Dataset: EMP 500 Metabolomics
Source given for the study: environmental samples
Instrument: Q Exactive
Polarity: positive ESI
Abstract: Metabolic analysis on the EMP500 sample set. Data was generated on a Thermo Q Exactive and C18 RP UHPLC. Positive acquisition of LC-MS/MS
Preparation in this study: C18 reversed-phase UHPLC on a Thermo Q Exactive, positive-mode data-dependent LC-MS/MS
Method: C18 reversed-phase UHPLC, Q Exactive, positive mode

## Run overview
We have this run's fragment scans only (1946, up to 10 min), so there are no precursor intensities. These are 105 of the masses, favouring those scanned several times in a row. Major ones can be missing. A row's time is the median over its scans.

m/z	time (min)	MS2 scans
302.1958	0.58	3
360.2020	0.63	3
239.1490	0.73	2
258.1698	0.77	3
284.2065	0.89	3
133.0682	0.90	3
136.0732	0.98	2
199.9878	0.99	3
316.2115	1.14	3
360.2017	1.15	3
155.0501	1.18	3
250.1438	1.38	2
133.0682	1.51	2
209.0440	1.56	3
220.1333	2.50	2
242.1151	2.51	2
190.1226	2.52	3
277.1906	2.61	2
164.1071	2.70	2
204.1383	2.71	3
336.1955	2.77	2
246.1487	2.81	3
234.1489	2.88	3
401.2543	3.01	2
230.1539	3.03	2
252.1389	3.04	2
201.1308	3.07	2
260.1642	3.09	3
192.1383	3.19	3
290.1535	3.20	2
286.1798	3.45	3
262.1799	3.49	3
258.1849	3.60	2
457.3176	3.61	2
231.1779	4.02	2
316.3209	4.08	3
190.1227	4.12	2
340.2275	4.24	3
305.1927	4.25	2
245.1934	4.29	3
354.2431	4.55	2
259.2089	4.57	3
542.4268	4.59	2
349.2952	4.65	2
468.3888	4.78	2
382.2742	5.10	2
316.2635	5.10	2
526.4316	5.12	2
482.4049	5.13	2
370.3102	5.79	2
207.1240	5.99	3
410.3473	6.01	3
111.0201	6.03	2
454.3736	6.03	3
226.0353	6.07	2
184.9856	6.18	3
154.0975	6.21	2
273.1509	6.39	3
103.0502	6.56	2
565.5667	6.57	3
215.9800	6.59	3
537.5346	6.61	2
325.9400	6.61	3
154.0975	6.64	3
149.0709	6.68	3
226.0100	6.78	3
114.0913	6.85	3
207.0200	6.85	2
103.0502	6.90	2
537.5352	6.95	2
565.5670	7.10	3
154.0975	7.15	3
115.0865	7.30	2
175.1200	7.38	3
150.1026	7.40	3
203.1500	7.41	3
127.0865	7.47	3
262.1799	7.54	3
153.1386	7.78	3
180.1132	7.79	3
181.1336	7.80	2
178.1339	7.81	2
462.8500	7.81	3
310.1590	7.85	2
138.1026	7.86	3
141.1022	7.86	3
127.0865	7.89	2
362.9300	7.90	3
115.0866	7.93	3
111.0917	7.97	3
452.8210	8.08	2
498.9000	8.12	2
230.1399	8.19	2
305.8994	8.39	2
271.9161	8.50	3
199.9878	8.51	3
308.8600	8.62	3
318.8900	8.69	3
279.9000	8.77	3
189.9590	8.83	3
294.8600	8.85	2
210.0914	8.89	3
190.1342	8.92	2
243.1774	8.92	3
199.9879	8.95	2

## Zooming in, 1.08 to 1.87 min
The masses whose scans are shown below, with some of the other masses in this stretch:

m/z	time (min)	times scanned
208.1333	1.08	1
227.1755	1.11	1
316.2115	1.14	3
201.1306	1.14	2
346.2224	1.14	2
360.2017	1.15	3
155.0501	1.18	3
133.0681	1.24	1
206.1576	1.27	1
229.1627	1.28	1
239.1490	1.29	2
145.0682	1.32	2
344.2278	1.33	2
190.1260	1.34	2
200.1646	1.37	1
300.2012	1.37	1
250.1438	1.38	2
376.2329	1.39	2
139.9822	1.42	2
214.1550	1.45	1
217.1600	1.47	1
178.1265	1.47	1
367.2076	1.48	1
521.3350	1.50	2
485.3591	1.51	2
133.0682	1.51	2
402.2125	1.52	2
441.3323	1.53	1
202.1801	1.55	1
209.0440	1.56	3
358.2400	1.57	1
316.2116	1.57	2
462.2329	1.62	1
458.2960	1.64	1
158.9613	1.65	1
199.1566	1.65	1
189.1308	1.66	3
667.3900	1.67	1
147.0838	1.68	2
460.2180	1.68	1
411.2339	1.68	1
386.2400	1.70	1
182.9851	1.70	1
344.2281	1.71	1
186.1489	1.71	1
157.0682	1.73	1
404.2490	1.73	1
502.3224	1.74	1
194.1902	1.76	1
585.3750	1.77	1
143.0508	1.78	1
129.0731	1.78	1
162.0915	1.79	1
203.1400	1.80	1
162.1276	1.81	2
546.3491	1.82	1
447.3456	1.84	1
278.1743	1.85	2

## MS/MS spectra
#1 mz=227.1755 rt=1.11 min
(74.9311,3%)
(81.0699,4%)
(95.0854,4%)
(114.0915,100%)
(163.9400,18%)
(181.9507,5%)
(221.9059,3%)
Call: Ion formula C12H23N2O2+; adduct and structure open. Estimated probability 0.98.
Peaks:
- 114.0915 C6H12NO+
- 81.0699 C6H9+

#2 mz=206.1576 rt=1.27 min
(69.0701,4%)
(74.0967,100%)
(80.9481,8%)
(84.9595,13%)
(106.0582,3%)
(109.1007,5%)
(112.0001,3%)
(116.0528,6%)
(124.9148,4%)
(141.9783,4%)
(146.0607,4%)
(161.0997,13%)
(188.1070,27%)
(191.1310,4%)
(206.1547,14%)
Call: Ion formula C10H24NOS+; adduct and structure open. This ion alone may not settle the call. Estimated probability 0.92.
Peaks:
- 161.0997 C8H17OS+ loss of C2H7N
- 109.1007 C8H13+

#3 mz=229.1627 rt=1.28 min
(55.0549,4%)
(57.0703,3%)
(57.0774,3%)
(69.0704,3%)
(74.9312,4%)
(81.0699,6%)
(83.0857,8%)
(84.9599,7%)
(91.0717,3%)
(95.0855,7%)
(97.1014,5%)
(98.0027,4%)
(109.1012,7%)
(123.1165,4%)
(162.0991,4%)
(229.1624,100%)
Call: Likely formula C13H24OS ([M+H]+, ion C13H25OS+). Estimated probability 0.81.
Peaks:
- 229.1624 C13H25OS+ (precursor)
- 123.1165 C9H15+
- 109.1012 C8H13+
- 97.1014 C7H13+
- 95.0855 C7H11+
- 83.0857 C6H11+
- 81.0699 C6H9+
- 69.0704 C5H9+
- 57.0703 C4H9+
- 55.0549 C4H7+

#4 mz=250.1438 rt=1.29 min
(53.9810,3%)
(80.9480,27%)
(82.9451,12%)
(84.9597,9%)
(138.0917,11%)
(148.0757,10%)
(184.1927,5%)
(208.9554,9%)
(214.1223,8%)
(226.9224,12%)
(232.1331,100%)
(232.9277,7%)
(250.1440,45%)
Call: Ion formula C14H20NO3+; adduct and structure open. Estimated probability 0.97.
Peaks:
- 250.1440 C14H20NO3+ (precursor)
- 232.1331 C14H18NO2+ loss of H2O
- 214.1223 C14H16NO+ loss of 2 H2O
- 148.0757 C9H10NO+
- 138.0917 C8H12NO+

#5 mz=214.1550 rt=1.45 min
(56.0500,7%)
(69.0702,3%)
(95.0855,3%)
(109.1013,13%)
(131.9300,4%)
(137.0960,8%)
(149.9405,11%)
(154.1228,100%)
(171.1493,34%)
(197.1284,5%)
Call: Ion formula probably C10H20N3O2+. Estimated probability 0.82.
Chance of each structure for C10H19N3O2 [M+H]+:
- 2-[1-(aminomethyl)cyclohexyl]-N-carbamoylacetamide, NCC1(CC(=O)NC(N)=O)CCCCC1, p=12%
- 6-[(4S,5R)-5-methyl-2-oxoimidazolidin-4-yl]hexanamide, CC1NC(=O)NC1CCCCCC(N)=O, p=7%
- other, p=81%
Peaks:
- 197.1284 C10H17N2O2+ loss of NH3
- 171.1493 C9H19N2O+ loss of HNCO
- 154.1228 C9H16NO+ loss of CH4N2O
- 137.0960 C9H13O+ loss of CH7N3O
- 109.1013 C8H13+
- 56.0500 C3H6N+

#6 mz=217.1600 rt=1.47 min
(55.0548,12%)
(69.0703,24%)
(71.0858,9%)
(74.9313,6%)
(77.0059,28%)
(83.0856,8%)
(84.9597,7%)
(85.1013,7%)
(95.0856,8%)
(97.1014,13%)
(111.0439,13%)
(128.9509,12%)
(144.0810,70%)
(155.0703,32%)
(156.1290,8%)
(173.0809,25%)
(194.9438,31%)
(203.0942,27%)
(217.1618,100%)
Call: Fragments with one fitting formula: 97.1014 C7H13+, 95.0856 C7H11+, 85.1013 C6H13+, 83.0856 C6H11+, 71.0858 C5H11+, 69.0703 C5H9+, 55.0548 C4H7+.

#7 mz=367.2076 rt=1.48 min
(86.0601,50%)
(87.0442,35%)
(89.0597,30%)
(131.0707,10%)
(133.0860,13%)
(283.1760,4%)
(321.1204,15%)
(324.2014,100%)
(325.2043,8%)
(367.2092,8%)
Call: Formula candidates: C15H31N2O8+ 0.53. Assuming C15H31N2O8+: assigned ions: 324.2014 C14H30NO7+, 283.1760 C12H27O7+, 133.0860 C6H13O3+, 131.0707 C6H11O3+, 89.0597 C4H9O2+, 87.0442 C4H7O2+, 86.0601 C4H8NO+. Precursor loses HNCO to 324.2014.

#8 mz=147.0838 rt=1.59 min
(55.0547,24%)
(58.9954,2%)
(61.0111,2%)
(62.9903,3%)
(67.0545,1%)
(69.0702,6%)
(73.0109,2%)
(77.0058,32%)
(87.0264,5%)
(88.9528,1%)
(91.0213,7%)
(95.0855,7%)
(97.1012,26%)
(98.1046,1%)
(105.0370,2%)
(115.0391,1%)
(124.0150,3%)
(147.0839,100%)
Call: Likely formula C7H14OS ([M+H]+, ion C7H15OS+). Estimated probability 0.85.
Peaks:
- 147.0839 C7H15OS+ (precursor)
- 105.0370 C4H9OS+ loss of C3H6
- 97.1012 C7H13+ loss of H2OS
- 95.0855 C7H11+
- 91.0213 C3H7OS+ loss of C4H8
- 87.0264 C4H7S+ loss of C3H8O
- 77.0058 C2H5OS+ loss of C5H10
- 73.0109 C3H5S+ loss of C4H10O
- 69.0702 C5H9+ loss of C2H6OS
- 67.0545 C5H7+
- 62.9903 CH3OS+ loss of C6H12
- 61.0111 C2H5S+ loss of C5H10O
- 58.9954 C2H3S+ loss of C5H12O
- 55.0547 C4H7+ loss of C3H8OS

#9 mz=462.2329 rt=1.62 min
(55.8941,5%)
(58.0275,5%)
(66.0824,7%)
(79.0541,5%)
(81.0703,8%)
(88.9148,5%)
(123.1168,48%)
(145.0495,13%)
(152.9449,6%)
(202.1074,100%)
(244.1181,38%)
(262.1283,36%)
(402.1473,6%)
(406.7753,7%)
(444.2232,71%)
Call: Ion formula C21H36NO10+; adduct and structure open. Estimated probability 0.93.
Peaks:
- 444.2232 C21H34NO9+ loss of H2O
- 262.1283 C11H20NO6+
- 244.1181 C11H18NO5+
- 202.1074 C9H16NO4+
- 145.0495 C6H9O4+
- 123.1168 C9H15+
- 81.0703 C6H9+
- 79.0541 C6H7+

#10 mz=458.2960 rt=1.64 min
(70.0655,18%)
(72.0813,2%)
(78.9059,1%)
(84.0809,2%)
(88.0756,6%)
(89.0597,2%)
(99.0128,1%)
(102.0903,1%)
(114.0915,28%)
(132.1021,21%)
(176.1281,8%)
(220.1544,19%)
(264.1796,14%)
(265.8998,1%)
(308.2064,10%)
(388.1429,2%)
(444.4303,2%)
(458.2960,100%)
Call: Likely formula C20H43NO10 ([M+H]+, ion C20H44NO10+). Estimated probability 0.81.
Chance of each structure for C20H43NO10 [M+H]+:
- OCCOCCOCCOCCNCCOCCOCCOCCOCCOCCO, p=34%
- OCCOCCOCCOCCOCCNCCOCCOCCOCCOCCO, p=16%
- other, p=50%
Peaks:
- 458.2960 C20H44NO10+ (precursor)
- 308.2064 C14H30NO6+
- 264.1796 C12H26NO5+
- 220.1544 C10H22NO4+
- 176.1281 C8H18NO3+
- 132.1021 C6H14NO2+
- 114.0915 C6H12NO+
- 89.0597 C4H9O2+
- 88.0756 C4H10NO+
- 84.0809 C5H10N+
- 72.0813 C4H10N+
- 70.0655 C4H8N+

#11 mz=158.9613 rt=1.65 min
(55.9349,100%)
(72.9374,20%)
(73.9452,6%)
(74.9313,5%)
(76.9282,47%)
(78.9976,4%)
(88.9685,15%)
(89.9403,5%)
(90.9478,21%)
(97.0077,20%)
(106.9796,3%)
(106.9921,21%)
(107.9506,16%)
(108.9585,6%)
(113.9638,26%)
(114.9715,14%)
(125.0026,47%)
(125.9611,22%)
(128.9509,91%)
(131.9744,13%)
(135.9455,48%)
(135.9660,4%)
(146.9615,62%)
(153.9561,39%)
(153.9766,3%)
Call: Reads as salt cluster ion. Estimated probability 0.80.

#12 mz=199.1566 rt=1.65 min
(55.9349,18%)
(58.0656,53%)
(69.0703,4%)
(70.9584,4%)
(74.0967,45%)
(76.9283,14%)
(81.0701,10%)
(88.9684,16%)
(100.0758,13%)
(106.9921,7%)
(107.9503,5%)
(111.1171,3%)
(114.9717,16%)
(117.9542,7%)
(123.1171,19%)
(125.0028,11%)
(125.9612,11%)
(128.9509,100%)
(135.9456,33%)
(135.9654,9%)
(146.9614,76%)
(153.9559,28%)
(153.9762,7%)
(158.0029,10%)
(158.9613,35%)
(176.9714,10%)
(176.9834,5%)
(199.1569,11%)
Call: Fragments with one fitting formula: 123.1171 C9H15+, 74.0967 C4H12N+, 58.0656 C3H8N+.

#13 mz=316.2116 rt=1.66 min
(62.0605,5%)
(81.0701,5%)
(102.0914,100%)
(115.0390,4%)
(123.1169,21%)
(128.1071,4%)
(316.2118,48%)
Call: Likely formula C16H29NO5 ([M+H]+, ion C16H30NO5+). Estimated probability 0.91.
Chance of each structure for C16H29NO5 [M+H]+:
- COC(=O)CCC(=O)OCCN1C(C)(C)CC(O)CC1(C)C, p=11%
- CC1(C)CC(OC(=O)CCCC(=O)O)CC(C)(C)N1CCO (in silico), p=3%
- COC(=O)CCC(=O)OC1CC(C)(C)N(CCO)C(C)(C)C1 (in silico), p=3%
- other, p=83%
Peaks:
- 316.2118 C16H30NO5+ (precursor)
- 123.1169 C9H15+
- 102.0914 C5H12NO+
- 81.0701 C6H9+
- 62.0605 C2H8NO+

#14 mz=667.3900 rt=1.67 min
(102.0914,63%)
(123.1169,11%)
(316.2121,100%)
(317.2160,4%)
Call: Fragments with one fitting formula: 123.1169 C9H15+, 102.0914 C5H12NO+.

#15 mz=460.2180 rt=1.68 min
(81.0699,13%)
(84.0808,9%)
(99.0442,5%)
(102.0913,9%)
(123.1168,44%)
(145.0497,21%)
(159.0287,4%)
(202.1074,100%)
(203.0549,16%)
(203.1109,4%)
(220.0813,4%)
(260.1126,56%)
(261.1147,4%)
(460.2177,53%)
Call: Ion formula probably C21H34NO10+. Estimated probability 0.58.
Chance of each structure for C21H33NO10 [M+H]+:
- CC1(C)CC(OC(=O)CCC(=O)O)CC(C)(C)N1CCOC(=O)CCC(=O)OCC(=O)O (in silico), p=11%
- other, p=89%
Peaks:
- 460.2177 C21H34NO10+ (precursor)
- 260.1126 C11H18NO6+
- 203.0549 C8H11O6+
- 202.1074 C9H16NO4+
- 145.0497 C6H9O4+
- 123.1168 C9H15+
- 102.0913 C5H12NO+
- 99.0442 C5H7O2+
- 84.0808 C5H10N+
- 81.0699 C6H9+

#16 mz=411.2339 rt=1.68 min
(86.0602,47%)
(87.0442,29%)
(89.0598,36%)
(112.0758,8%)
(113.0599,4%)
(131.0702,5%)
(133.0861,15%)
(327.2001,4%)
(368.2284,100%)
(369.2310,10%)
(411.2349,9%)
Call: Ion formula probably C17H35N2O9+. This ion alone may not settle the call. Estimated probability 0.59.
Peaks:
- 411.2349 C17H35N2O9+ (precursor)
- 368.2284 C16H34NO8+ loss of HNCO
- 133.0861 C6H13O3+
- 131.0702 C6H11O3+
- 113.0599 C6H9O2+
- 112.0758 C6H10NO+
- 89.0598 C4H9O2+
- 87.0442 C4H7O2+
- 86.0602 C4H8NO+

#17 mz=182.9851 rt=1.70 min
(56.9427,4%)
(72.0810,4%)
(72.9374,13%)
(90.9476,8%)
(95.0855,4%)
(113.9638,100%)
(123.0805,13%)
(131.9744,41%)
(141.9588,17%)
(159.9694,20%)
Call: Reads as inorganic or metal-containing ion. Estimated probability 0.80.

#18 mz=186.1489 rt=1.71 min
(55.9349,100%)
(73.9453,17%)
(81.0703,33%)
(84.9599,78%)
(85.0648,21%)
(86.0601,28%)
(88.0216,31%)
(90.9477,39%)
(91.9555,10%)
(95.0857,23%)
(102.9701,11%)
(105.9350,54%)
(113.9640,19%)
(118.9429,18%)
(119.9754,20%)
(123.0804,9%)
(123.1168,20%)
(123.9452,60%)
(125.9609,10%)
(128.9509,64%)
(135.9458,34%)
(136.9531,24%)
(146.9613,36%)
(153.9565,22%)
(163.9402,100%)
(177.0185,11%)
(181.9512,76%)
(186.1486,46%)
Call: Ion formula C10H20NO2+; adduct and structure open. Much of the strong signal is not assigned to this ion.

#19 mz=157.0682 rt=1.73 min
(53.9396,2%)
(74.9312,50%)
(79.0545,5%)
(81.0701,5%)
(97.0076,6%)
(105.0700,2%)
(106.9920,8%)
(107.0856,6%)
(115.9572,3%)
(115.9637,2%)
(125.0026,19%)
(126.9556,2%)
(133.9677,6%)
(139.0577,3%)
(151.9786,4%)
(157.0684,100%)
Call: Fragments with one fitting formula: 107.0856 C8H11+, 81.0701 C6H9+, 79.0545 C6H7+.

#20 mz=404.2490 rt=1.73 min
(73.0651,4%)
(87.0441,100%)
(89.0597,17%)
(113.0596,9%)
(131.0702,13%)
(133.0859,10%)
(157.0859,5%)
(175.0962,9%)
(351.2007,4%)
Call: Ion formula C16H38NO10+; adduct and structure open. This ion alone may not settle the call. Estimated probability 0.94.
Peaks:
- 351.2007 C16H31O8+ loss of 2 H2O + NH3
- 175.0962 C8H15O4+
- 157.0859 C8H13O3+
- 133.0859 C6H13O3+
- 131.0702 C6H11O3+
- 113.0596 C6H9O2+
- 89.0597 C4H9O2+
- 87.0441 C4H7O2+
- 73.0651 C4H9O+

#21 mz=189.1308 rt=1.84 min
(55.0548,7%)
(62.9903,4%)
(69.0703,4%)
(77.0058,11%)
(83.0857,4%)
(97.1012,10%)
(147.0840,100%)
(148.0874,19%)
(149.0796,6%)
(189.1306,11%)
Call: Likely formula C10H20OS ([M+H]+, ion C10H21OS+). Estimated probability 0.74.
Chance of each structure for C10H20OS [M+H]+:
- CCCCCCCCCC=S=O (in silico), p=8%
- C=CC[S+]([O-])CCCCCCC (in silico), p=3%
- other, p=89%
Peaks:
- 189.1306 C10H21OS+ (precursor)
- 147.0840 C7H15OS+ loss of C3H6
- 97.1012 C7H13+ loss of C3H8OS
- 77.0058 C2H5OS+
- 55.0548 C4H7+

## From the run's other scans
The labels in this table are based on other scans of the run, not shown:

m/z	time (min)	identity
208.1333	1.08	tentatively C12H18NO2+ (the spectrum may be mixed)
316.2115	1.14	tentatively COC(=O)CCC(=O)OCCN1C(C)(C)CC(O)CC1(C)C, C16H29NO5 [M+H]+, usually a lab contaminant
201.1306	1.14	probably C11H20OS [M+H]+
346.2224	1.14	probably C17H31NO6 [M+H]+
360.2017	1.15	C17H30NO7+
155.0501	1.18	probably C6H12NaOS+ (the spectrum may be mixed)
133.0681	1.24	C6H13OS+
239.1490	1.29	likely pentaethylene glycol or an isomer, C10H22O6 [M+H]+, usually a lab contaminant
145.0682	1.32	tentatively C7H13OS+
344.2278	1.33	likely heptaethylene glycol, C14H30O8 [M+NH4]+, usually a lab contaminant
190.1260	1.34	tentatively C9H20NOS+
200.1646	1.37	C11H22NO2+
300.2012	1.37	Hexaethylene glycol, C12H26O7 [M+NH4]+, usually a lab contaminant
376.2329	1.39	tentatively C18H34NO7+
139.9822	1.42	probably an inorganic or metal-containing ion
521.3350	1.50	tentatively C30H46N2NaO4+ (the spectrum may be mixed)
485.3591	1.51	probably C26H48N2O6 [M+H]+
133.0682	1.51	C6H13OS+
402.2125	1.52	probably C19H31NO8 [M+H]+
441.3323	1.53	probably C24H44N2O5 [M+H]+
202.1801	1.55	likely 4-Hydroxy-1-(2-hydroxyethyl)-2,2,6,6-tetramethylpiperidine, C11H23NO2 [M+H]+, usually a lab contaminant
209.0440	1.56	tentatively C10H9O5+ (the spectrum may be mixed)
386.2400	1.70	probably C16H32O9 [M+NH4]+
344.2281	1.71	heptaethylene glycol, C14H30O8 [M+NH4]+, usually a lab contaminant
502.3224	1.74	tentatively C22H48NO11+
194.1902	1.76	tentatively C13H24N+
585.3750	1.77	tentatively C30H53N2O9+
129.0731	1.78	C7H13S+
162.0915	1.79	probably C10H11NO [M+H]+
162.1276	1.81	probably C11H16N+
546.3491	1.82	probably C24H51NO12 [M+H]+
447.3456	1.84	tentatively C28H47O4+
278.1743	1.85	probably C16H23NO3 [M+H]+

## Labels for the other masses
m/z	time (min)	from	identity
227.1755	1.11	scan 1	C12H23N2O2+
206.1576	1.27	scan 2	probably C10H24NOS+
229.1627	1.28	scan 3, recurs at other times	probably C13H24OS [M+H]+ (perhaps background, or a peak's tail)
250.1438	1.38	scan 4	C14H20NO3+
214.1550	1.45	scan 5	tentatively C10H20N3O2+
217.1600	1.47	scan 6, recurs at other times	not assigned (perhaps background, or a peak's tail)
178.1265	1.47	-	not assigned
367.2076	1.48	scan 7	not assigned
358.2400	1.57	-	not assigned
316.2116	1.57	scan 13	probably C16H29NO5 [M+H]+
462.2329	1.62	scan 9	C21H36NO10+
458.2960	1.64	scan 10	probably C20H43NO10 [M+H]+
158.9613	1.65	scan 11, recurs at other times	probably a salt cluster ion (perhaps background, or a peak's tail)
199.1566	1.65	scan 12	not assigned
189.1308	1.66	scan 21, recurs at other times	probably C10H20OS [M+H]+ (perhaps background, or a peak's tail)
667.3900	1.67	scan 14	not assigned
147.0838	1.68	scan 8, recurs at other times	probably C7H14OS [M+H]+ (perhaps background, or a peak's tail)
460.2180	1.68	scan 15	tentatively C21H34NO10+
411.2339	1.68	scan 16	tentatively C17H35N2O9+
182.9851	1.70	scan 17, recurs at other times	probably an inorganic or metal-containing ion (perhaps background, or a peak's tail)
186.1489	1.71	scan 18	probably C10H20NO2+ (the spectrum may be mixed)
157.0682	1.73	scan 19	not assigned
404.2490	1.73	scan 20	probably C16H38NO10+
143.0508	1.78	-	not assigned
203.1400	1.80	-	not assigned